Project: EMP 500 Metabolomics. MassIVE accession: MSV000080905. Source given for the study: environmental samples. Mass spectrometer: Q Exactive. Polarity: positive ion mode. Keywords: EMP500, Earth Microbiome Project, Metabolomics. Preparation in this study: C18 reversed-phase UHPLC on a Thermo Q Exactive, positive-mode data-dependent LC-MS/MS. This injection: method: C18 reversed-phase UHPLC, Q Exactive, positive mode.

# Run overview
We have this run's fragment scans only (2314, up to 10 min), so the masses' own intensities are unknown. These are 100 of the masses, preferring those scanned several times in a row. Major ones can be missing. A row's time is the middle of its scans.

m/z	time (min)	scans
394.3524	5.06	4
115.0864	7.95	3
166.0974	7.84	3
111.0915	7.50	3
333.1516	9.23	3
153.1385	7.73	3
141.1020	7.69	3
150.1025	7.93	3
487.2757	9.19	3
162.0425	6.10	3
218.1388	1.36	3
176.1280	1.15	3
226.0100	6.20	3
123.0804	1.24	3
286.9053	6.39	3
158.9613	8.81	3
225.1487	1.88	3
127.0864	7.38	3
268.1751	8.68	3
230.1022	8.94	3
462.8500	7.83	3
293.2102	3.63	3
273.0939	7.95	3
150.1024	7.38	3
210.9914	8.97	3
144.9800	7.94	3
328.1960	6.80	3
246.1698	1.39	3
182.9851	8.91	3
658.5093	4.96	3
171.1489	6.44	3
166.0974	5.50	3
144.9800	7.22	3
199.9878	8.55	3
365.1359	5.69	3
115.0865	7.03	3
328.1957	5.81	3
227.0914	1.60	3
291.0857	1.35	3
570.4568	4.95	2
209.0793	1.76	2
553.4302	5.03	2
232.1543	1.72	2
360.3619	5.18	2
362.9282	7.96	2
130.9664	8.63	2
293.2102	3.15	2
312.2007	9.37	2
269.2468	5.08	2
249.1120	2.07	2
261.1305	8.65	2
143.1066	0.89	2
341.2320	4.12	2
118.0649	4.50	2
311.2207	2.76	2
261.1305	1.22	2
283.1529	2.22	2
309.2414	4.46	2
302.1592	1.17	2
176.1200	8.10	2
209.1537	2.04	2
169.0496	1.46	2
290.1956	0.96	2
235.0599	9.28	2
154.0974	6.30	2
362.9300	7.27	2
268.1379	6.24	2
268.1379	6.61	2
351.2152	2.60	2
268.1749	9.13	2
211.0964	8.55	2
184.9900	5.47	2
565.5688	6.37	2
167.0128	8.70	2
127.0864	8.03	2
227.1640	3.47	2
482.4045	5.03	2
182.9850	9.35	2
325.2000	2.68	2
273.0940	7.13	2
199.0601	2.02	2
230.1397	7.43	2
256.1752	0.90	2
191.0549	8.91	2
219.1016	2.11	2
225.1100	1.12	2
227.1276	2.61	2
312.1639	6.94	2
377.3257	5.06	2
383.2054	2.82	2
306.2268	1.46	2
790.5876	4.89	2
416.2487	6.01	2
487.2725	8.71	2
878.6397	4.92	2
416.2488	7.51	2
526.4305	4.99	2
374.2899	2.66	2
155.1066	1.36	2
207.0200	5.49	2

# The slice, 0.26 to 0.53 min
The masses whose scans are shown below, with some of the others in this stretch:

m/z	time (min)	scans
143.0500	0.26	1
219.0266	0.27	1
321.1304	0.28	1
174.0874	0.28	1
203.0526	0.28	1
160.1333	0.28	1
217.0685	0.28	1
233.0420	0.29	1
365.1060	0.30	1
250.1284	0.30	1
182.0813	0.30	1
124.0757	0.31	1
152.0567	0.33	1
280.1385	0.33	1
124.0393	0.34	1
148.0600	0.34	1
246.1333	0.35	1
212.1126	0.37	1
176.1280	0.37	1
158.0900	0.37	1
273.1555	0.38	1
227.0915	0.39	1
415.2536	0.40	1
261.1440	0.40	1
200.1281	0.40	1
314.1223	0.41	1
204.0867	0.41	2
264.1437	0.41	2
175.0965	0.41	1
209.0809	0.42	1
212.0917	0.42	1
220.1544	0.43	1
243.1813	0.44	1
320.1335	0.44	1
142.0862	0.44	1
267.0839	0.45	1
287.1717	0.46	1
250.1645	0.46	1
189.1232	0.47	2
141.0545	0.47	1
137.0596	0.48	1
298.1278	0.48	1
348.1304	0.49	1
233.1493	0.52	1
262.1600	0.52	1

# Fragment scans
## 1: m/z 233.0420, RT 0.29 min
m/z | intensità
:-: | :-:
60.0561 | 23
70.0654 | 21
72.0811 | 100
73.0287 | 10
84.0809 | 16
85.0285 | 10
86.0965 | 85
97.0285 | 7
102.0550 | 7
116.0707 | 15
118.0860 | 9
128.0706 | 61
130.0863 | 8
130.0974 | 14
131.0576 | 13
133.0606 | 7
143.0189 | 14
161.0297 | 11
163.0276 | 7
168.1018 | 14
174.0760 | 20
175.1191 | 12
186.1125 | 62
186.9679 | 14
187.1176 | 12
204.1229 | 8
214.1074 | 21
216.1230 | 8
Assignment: By mass alone: 116.0707 C5H10NO2+, 102.0550 C4H8NO2+, 85.0285 C4H5O2+, 84.0809 C5H10N+, 73.0287 C3H5O2+, 72.0811 C4H10N+, 70.0654 C4H8N+. Possible markers: 84.0809 (lysine or pipecolate immonium), 70.0654 (proline immonium).

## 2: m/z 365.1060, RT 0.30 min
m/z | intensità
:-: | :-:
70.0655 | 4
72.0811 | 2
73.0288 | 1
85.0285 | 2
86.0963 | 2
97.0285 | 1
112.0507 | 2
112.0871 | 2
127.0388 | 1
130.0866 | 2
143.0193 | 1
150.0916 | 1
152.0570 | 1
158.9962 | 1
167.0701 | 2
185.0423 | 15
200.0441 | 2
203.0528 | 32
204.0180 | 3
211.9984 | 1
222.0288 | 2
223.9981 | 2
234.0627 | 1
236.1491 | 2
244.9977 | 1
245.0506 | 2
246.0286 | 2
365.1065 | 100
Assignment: Mass differences fit C6H10O5 to 203.0528, C6H12O6 to 185.0423. By mass alone: 130.0866 C6H12NO2+, 86.0963 C5H12N+, 85.0285 C4H5O2+, 70.0655 C4H8N+.

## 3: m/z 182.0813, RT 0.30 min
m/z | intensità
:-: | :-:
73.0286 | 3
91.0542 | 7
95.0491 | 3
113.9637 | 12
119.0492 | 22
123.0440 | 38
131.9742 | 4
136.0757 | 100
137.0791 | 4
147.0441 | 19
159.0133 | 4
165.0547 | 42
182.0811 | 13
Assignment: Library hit: Tyrosine; C9H11NO3; [M+H]+; NC(Cc1ccc(O)cc1)C(=O)O. Belongs to Organic acids and derivatives > Carboxylic acids and derivatives.
Peak formulas, by exact mass:
  91.0542 = C7H7+ (loss of C2H5NO3)
  95.0491 = C6H7O+ (loss of C3H5NO2)
  119.0492 = C8H7O+ (loss of CH5NO2)
  123.0440 = C7H7O2+ (loss of C2H5NO)
  136.0757 = C8H10NO+ (loss of CH2O2)
  147.0441 = C9H7O2+ (loss of H2O + NH3)
  165.0547 = C9H9O3+ (loss of NH3)
  182.0811 = C9H12NO3+ (precursor)

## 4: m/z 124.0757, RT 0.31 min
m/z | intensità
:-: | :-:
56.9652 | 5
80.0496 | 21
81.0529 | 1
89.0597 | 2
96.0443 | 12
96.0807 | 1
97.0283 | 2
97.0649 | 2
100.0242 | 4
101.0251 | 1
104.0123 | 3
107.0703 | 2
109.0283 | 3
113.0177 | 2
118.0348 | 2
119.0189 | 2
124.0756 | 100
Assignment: Tentative composition C7H10NO+. This scan alone may not settle the call.
Chance of each structure for C7H9NO [M+H]+:
  1-Ethyl-1H-pyrrole-2-carbaldehyde, CCn1cccc1C=O 18%
  2,6-dimethyl-1H-pyridin-4-one, Cc1cc(=O)cc(C)[nH]1 3%
  not listed 79%
Peak formulas, by exact mass:
  80.0496 = C5H6N+ (loss of C2H4O)
  96.0443 = C5H6NO+ (loss of C2H4)
  96.0807 = C6H10N+ (loss of CO)
  97.0649 = C6H9O+ (loss of HCN)
  124.0756 = C7H10NO+ (precursor)

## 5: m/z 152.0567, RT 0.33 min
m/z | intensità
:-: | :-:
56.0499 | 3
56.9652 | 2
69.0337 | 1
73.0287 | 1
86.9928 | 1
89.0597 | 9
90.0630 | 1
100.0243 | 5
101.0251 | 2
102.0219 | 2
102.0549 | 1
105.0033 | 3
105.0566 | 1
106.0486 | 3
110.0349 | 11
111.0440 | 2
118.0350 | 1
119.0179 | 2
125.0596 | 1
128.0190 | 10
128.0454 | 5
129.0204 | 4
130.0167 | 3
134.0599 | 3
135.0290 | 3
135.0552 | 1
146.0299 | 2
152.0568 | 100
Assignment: The ion is C5H6N5O+.

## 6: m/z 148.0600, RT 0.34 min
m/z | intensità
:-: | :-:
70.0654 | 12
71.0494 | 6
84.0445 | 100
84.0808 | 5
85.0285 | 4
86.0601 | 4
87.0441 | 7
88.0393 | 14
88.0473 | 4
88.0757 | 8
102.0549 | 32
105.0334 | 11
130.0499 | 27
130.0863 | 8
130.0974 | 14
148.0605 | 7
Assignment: Tentative: glutamic acid (C5H9NO4, [M+H]+), NC(CCC(=O)O)C(=O)O, or a close isomer. (Organic acids and derivatives / Carboxylic acids and derivatives).
Peak formulas, by exact mass:
  84.0445 = C4H6NO+ (loss of CH2O2 + H2O)
  85.0285 = C4H5O2+ (loss of CH5NO2)
  102.0549 = C4H8NO2+ (loss of CH2O2)
  130.0499 = C5H8NO3+ (loss of H2O)
  148.0605 = C5H10NO4+ (precursor)

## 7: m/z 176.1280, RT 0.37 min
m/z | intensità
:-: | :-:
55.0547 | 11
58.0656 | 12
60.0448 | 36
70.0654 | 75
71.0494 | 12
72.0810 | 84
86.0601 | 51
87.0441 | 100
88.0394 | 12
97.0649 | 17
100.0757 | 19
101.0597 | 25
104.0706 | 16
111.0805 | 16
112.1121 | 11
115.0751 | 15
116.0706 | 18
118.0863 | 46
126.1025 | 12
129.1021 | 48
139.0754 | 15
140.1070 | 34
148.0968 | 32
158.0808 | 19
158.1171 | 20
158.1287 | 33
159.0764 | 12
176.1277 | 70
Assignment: Ion C8H18NO3+, likely [M+H]+ of C8H17NO3; structure open.
Chance of each structure for C8H17NO3 [M+H]+:
  2-(1-hydroxypropan-2-ylamino)-3-methylbutanoic acid, CC(CO)NC(C(=O)O)C(C)C 8%
  2-(1-hydroxypropan-2-ylamino)pentanoic acid, CCCC(NC(C)CO)C(=O)O 4%
  not listed 88%
Peak formulas, by exact mass:
  55.0547 = C4H7+
  58.0656 = C3H8N+
  60.0448 = C2H6NO+
  70.0654 = C4H8N+
  71.0494 = C4H7O+
  72.0810 = C4H10N+
  86.0601 = C4H8NO+ (loss of C4H10O2)
  87.0441 = C4H7O2+ (loss of C4H11NO)
  88.0394 = C3H6NO2+ (loss of C5H12O)
  97.0649 = C6H9O+
  100.0757 = C5H10NO+ (loss of C3H8O2)
  101.0597 = C5H9O2+ (loss of C3H9NO)
  104.0706 = C4H10NO2+ (loss of C4H8O)
  111.0805 = C7H11O+
  112.1121 = C7H14N+ (loss of CH2O2 + H2O)
  115.0751 = C6H11O2+ (loss of C2H7NO)
  116.0706 = C5H10NO2+ (loss of C3H8O)
  118.0863 = C5H12NO2+ (loss of C3H6O)
  140.1070 = C8H14NO+ (loss of 2 H2O)
  148.0968 = C6H14NO3+ (loss of C2H4)
  158.1171 = C8H16NO2+ (loss of H2O)
  176.1277 = C8H18NO3+ (precursor)

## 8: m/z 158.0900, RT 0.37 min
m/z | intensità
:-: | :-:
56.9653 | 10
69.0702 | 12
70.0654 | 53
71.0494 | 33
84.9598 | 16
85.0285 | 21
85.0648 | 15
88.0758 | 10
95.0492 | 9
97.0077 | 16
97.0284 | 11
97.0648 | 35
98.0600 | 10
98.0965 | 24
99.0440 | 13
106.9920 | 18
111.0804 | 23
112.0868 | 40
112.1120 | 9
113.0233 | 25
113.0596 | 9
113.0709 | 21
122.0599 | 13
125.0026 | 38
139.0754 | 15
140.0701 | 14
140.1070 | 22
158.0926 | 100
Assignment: By mass alone: 88.0758 C4H10NO+.

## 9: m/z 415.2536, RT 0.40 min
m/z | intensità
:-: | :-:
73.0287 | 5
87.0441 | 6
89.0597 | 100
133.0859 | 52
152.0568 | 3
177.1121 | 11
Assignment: Level 3: C18H38O10 | [M+H]+ | Nonaethylene glycol or isomer | OCCOCCOCCOCCOCCOCCOCCOCCOCCO.
Peak formulas, by exact mass:
  87.0441 = C4H7O2+
  89.0597 = C4H9O2+
  133.0859 = C6H13O3+
  177.1121 = C8H17O4+

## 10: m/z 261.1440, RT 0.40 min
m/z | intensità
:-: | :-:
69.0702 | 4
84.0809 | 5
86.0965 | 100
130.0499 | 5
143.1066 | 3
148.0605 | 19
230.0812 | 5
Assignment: C11H20N2O5, seen as [M+H]+. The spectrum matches Leu-Glu, CC(C)CC(N)C(=O)NC(CCC(=O)O)C(=O)O (MSI level 2). A positional isomer or stereoisomer could give the same spectrum.
Peak formulas, by exact mass:
  69.0702 = C5H9+
  84.0809 = C5H10N+
  86.0965 = C5H12N+
  130.0499 = C5H8NO3+
  148.0605 = C5H10NO4+

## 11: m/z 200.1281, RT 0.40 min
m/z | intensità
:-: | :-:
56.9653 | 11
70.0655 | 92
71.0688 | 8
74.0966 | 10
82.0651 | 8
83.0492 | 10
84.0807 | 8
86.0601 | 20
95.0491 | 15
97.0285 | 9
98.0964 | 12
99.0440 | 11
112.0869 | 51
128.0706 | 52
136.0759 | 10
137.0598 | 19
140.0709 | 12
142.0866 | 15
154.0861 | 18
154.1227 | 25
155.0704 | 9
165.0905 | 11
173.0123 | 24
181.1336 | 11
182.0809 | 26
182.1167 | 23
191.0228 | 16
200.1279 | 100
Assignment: The ion is C10H18NO3+.
Peak formulas, by exact mass:
  70.0655 = C4H8N+
  74.0966 = C4H12N+
  82.0651 = C5H8N+
  83.0492 = C5H7O+
  84.0807 = C5H10N+
  86.0601 = C4H8NO+
  95.0491 = C6H7O+
  97.0285 = C5H5O2+
  98.0964 = C6H12N+
  99.0440 = C5H7O2+
  128.0706 = C6H10NO2+ (loss of C4H8O)
  136.0759 = C8H10NO+
  137.0598 = C8H9O2+
  140.0709 = C7H10NO2+ (loss of C3H8O)
  142.0866 = C7H12NO2+ (loss of C3H6O)
  154.0861 = C8H12NO2+ (loss of C2H6O)
  154.1227 = C9H16NO+ (loss of CH2O2)
  155.0704 = C8H11O3+ (loss of C2H7N)
  165.0905 = C10H13O2+ (loss of H2O + NH3)
  182.1167 = C10H16NO2+ (loss of H2O)
  200.1279 = C10H18NO3+ (precursor)

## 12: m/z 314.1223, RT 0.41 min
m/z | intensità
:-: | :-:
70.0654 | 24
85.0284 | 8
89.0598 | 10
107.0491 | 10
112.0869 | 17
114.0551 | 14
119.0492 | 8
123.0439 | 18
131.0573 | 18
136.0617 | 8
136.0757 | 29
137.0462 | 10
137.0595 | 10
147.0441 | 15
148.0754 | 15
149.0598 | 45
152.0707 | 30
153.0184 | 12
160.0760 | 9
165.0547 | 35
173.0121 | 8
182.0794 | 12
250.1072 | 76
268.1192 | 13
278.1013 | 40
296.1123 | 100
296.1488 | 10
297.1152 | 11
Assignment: Ion C14H20NO7+, likely [M+H]+ of C14H19NO7; structure open.
Chance of each structure for C14H19NO7 [M+H]+:
  O=C(O)C(Cc1ccc(O)cc1)NCC1(O)OCC(O)C1O (in silico) 13%
  O=C(O)C(Cc1ccc(O)cc1)NCC(=O)C(O)C(O)CO (in silico) 6%
  not listed 81%
Peak formulas, by exact mass:
  70.0654 = C4H8N+
  85.0284 = C4H5O2+
  89.0598 = C4H9O2+
  107.0491 = C7H7O+
  114.0551 = C5H8NO2+
  119.0492 = C8H7O+
  123.0439 = C7H7O2+
  136.0757 = C8H10NO+
  137.0595 = C8H9O2+
  147.0441 = C9H7O2+
  148.0754 = C9H10NO+
  149.0598 = C9H9O2+
  152.0707 = C8H10NO2+
  153.0184 = C7H5O4+
  160.0760 = C10H10NO+
  165.0547 = C9H9O3+
  250.1072 = C13H16NO4+ (loss of CH2O2 + H2O)
  268.1192 = C13H18NO5+ (loss of CH2O2)
  278.1013 = C14H16NO5+ (loss of 2 H2O)
  296.1123 = C14H18NO6+ (loss of H2O)

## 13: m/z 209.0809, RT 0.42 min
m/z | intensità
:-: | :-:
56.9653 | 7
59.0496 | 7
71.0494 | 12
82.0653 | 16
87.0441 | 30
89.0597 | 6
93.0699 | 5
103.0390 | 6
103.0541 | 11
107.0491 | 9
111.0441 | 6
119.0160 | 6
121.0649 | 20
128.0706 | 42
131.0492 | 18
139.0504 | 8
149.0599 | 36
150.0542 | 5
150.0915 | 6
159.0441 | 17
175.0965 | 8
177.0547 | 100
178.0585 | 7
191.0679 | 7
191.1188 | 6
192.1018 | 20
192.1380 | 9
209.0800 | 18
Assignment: Ion C11H13O4+, likely [M+H]+ of C11H12O4; structure open.
Peak formulas, by exact mass:
  59.0496 = C3H7O+
  71.0494 = C4H7O+
  87.0441 = C4H7O2+
  89.0597 = C4H9O2+
  93.0699 = C7H9+
  103.0390 = C4H7O3+
  103.0541 = C8H7+
  107.0491 = C7H7O+
  111.0441 = C6H7O2+ (loss of C5H6O2)
  121.0649 = C8H9O+ (loss of C3H4O3)
  131.0492 = C9H7O+ (loss of C2H6O3)
  149.0599 = C9H9O2+ (loss of C2H4O2)
  159.0441 = C10H7O2+
  177.0547 = C10H9O3+ (loss of CH4O)
  209.0800 = C11H13O4+ (precursor)

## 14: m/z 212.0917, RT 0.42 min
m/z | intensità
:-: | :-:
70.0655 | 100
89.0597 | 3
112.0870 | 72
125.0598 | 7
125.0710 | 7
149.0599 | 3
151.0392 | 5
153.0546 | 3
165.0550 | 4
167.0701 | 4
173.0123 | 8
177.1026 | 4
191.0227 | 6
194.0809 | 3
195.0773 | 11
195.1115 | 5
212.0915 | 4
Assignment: The ion is C10H14NO4+.
Peak formulas, by exact mass:
  70.0655 = C4H8N+
  125.0598 = C7H9O2+ (loss of C3H5NO2)
  151.0392 = C8H7O3+ (loss of C2H7NO)
  167.0701 = C9H11O3+ (loss of CH3NO)
  212.0915 = C10H14NO4+ (precursor)

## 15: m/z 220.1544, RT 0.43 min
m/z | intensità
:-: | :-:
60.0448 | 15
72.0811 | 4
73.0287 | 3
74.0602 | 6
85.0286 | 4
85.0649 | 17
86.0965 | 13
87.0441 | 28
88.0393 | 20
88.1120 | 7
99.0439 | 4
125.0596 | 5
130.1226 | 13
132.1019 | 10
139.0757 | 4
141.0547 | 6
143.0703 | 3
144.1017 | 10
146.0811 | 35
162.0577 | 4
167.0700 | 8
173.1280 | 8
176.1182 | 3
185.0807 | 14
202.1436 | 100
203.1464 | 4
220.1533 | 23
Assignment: Ion C10H22NO4+, likely [M+H]+ of C10H21NO4; structure open.
Chance of each structure for C10H21NO4 [M+H]+:
  Miglustat, CCCCN1CC(O)C(O)C(O)C1CO 10%
  not listed 90%
Peak formulas, by exact mass:
  60.0448 = C2H6NO+
  74.0602 = C3H8NO+
  85.0286 = C4H5O2+
  85.0649 = C5H9O+
  86.0965 = C5H12N+
  87.0441 = C4H7O2+
  88.0393 = C3H6NO2+
  88.1120 = C5H14N+
  125.0596 = C7H9O2+
  130.1226 = C7H16NO+ (loss of C3H6O3)
  132.1019 = C6H14NO2+ (loss of C4H8O2)
  144.1017 = C7H14NO2+ (loss of C3H8O2)
  146.0811 = C6H12NO3+ (loss of C4H10O)
  202.1436 = C10H20NO3+ (loss of H2O)
  220.1533 = C10H22NO4+ (precursor)

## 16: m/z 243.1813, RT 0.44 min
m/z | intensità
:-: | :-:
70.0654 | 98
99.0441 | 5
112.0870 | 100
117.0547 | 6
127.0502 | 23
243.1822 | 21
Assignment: Ranked ion formulas (unconfirmed): C11H23N4O2+, score 0.33. By mass alone: 127.0502 C5H7N2O2+, 70.0654 C4H8N+. Possible markers: 70.0654 (proline immonium).

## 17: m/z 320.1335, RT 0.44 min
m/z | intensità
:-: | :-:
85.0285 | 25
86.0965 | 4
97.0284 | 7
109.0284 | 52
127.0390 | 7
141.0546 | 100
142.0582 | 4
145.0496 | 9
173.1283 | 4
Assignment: Ion C13H22NO8+, likely [M+NH4]+ of C13H18O8; structure open.
Chance of each structure for C13H18O8 [M+NH4]+:
  Methoxybenzenediol + O-Hex, COc1cc(O)ccc1OC1OC(CO)C(O)C(O)C1O 26%
  COc1cc(O)cc(OC2OC(CO)C(O)C(O)C2O)c1 13%
  Tachioside, COc1cc(OC2OC(CO)C(O)C(O)C2O)ccc1O 12%
  COc1ccc(O)c(OC2OC(CO)C(O)C(O)C2O)c1 7%
  COc1c(O)cccc1OC1OC(CO)C(O)C(O)C1O 6%
  not listed 36%
Peak formulas, by exact mass:
  85.0285 = C4H5O2+
  97.0284 = C5H5O2+
  109.0284 = C6H5O2+
  127.0390 = C6H7O3+
  141.0546 = C7H9O3+
  145.0496 = C6H9O4+

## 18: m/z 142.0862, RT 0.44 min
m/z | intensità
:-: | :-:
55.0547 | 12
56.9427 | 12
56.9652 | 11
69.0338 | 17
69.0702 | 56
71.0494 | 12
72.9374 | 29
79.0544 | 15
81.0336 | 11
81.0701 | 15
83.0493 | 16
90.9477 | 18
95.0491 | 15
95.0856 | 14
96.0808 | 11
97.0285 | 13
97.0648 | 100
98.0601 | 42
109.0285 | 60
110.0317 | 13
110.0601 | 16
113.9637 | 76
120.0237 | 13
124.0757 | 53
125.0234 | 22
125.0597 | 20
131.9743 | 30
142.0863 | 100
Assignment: The ion is C7H12NO2+.
Peak formulas, by exact mass:
  55.0547 = C4H7+ (loss of C3H5NO2)
  69.0338 = C4H5O+ (loss of C3H7NO)
  69.0702 = C5H9+ (loss of C2H3NO2)
  71.0494 = C4H7O+ (loss of C3H5NO)
  79.0544 = C6H7+ (loss of CH5NO2)
  81.0336 = C5H5O+ (loss of C2H7NO)
  81.0701 = C6H9+ (loss of CH3NO2)
  83.0493 = C5H7O+ (loss of C2H5NO)
  95.0491 = C6H7O+ (loss of CH5NO)
  96.0808 = C6H10N+ (loss of CH2O2)
  97.0285 = C5H5O2+ (loss of C2H7N)
  97.0648 = C6H9O+ (loss of CH3NO)
  98.0601 = C5H8NO+ (loss of C2H4O)
  110.0601 = C6H8NO+ (loss of CH4O)
  124.0757 = C7H10NO+ (loss of H2O)
  125.0597 = C7H9O2+ (loss of NH3)
  142.0863 = C7H12NO2+ (precursor)

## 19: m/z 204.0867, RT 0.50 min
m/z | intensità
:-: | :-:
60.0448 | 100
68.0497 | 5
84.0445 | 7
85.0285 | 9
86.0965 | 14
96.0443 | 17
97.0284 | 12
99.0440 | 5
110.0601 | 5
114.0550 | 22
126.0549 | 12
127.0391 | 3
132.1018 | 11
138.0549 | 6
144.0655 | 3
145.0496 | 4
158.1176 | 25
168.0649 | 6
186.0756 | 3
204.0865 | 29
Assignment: The ion is C8H14NO5+.
Peak formulas, by exact mass:
  60.0448 = C2H6NO+
  68.0497 = C4H6N+
  84.0445 = C4H6NO+
  85.0285 = C4H5O2+
  86.0965 = C5H12N+
  96.0443 = C5H6NO+
  97.0284 = C5H5O2+
  99.0440 = C5H7O2+
  110.0601 = C6H8NO+ (loss of C2H6O4)
  114.0550 = C5H8NO2+ (loss of C3H6O3)
  126.0549 = C6H8NO2+ (loss of C2H6O3)
  132.1018 = C6H14NO2+ (loss of C2O3)
  138.0549 = C7H8NO2+
  168.0649 = C8H10NO3+ (loss of 2 H2O)
  204.0865 = C8H14NO5+ (precursor)

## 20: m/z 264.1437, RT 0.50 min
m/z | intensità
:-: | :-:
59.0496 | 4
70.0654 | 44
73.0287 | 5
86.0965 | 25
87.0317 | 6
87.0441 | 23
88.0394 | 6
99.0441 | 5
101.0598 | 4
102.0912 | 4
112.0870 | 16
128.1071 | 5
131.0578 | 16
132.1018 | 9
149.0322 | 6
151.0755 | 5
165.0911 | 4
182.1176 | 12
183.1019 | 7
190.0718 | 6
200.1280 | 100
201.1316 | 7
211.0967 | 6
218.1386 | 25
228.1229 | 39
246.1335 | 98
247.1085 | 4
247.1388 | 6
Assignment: Ion C11H22NO6+, likely [M+H]+ of C11H21NO6; structure open.
Chance of each structure for C11H21NO6 [M+H]+:
  CC(C)CC(NCC(=O)C(O)C(O)CO)C(=O)O 19%
  CC(C)CC(NCC1(O)OCC(O)C1O)C(=O)O (in silico) 6%
  not listed 75%
Peak formulas, by exact mass:
  59.0496 = C3H7O+
  70.0654 = C4H8N+
  73.0287 = C3H5O2+
  86.0965 = C5H12N+
  87.0441 = C4H7O2+
  88.0394 = C3H6NO2+
  99.0441 = C5H7O2+
  101.0598 = C5H9O2+
  102.0912 = C5H12NO+
  128.1071 = C7H14NO+
  132.1018 = C6H14NO2+
  151.0755 = C9H11O2+
  165.0911 = C10H13O2+
  182.1176 = C10H16NO2+
  183.1019 = C10H15O3+
  190.0718 = C7H12NO5+ (loss of C4H10O)
  200.1280 = C10H18NO3+ (loss of CH2O2 + H2O)
  211.0967 = C11H15O4+ (loss of 2 H2O + NH3)
  218.1386 = C10H20NO4+ (loss of CH2O2)
  228.1229 = C11H18NO4+ (loss of 2 H2O)
  246.1335 = C11H20NO5+ (loss of H2O)

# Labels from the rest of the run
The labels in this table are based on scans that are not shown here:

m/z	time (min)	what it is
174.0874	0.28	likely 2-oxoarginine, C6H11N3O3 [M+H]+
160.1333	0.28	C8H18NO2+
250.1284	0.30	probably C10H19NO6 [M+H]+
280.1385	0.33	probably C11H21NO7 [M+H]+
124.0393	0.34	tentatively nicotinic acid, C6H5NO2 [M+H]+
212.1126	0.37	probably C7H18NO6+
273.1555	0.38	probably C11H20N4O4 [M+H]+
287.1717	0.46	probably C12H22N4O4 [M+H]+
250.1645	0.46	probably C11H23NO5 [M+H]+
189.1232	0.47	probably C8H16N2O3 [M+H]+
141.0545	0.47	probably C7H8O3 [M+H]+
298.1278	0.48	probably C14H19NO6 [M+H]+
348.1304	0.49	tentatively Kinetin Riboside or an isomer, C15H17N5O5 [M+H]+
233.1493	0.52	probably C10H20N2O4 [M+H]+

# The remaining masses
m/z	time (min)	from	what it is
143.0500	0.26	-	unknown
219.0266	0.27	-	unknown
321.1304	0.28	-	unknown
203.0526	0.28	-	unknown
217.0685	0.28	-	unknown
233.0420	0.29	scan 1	unknown
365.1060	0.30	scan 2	unknown
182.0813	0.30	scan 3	putatively Tyrosine, C9H11NO3 [M+H]+
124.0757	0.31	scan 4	tentatively C7H10NO+
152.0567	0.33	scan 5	probably C5H6N5O+
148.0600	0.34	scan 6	tentatively glutamic acid or an isomer, C5H9NO4 [M+H]+
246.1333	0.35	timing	probably [M+H-H2O]+ of the molecule that gives 264.1437 (C11H21NO6)
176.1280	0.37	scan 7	probably C8H17NO3 [M+H]+
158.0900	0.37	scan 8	unknown
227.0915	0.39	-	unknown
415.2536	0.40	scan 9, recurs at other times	tentatively Nonaethylene glycol or an isomer, C18H38O10 [M+H]+, usually a lab contaminant (perhaps background, or a peak's tail)
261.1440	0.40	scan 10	putatively Leu-Glu or an isomer, C11H20N2O5 [M+H]+
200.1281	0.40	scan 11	C10H18NO3+
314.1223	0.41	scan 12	probably C14H19NO7 [M+H]+
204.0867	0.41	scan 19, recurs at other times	C8H14NO5+ (perhaps background, or a peak's tail)
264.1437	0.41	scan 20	probably C11H21NO6 [M+H]+
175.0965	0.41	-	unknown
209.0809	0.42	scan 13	probably C11H12O4 [M+H]+
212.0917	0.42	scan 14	C10H14NO4+
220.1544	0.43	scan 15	probably C10H21NO4 [M+H]+
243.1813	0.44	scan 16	unknown
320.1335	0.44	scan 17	probably C13H18O8 [M+NH4]+
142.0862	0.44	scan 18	C7H12NO2+
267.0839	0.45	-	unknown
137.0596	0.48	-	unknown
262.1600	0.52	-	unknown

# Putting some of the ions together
- At 0.41 min, 2 masses probably come from one molecule, C11H21NO6: 264.1437 [M+H]+ and 246.1333 [M+H-H2O]+.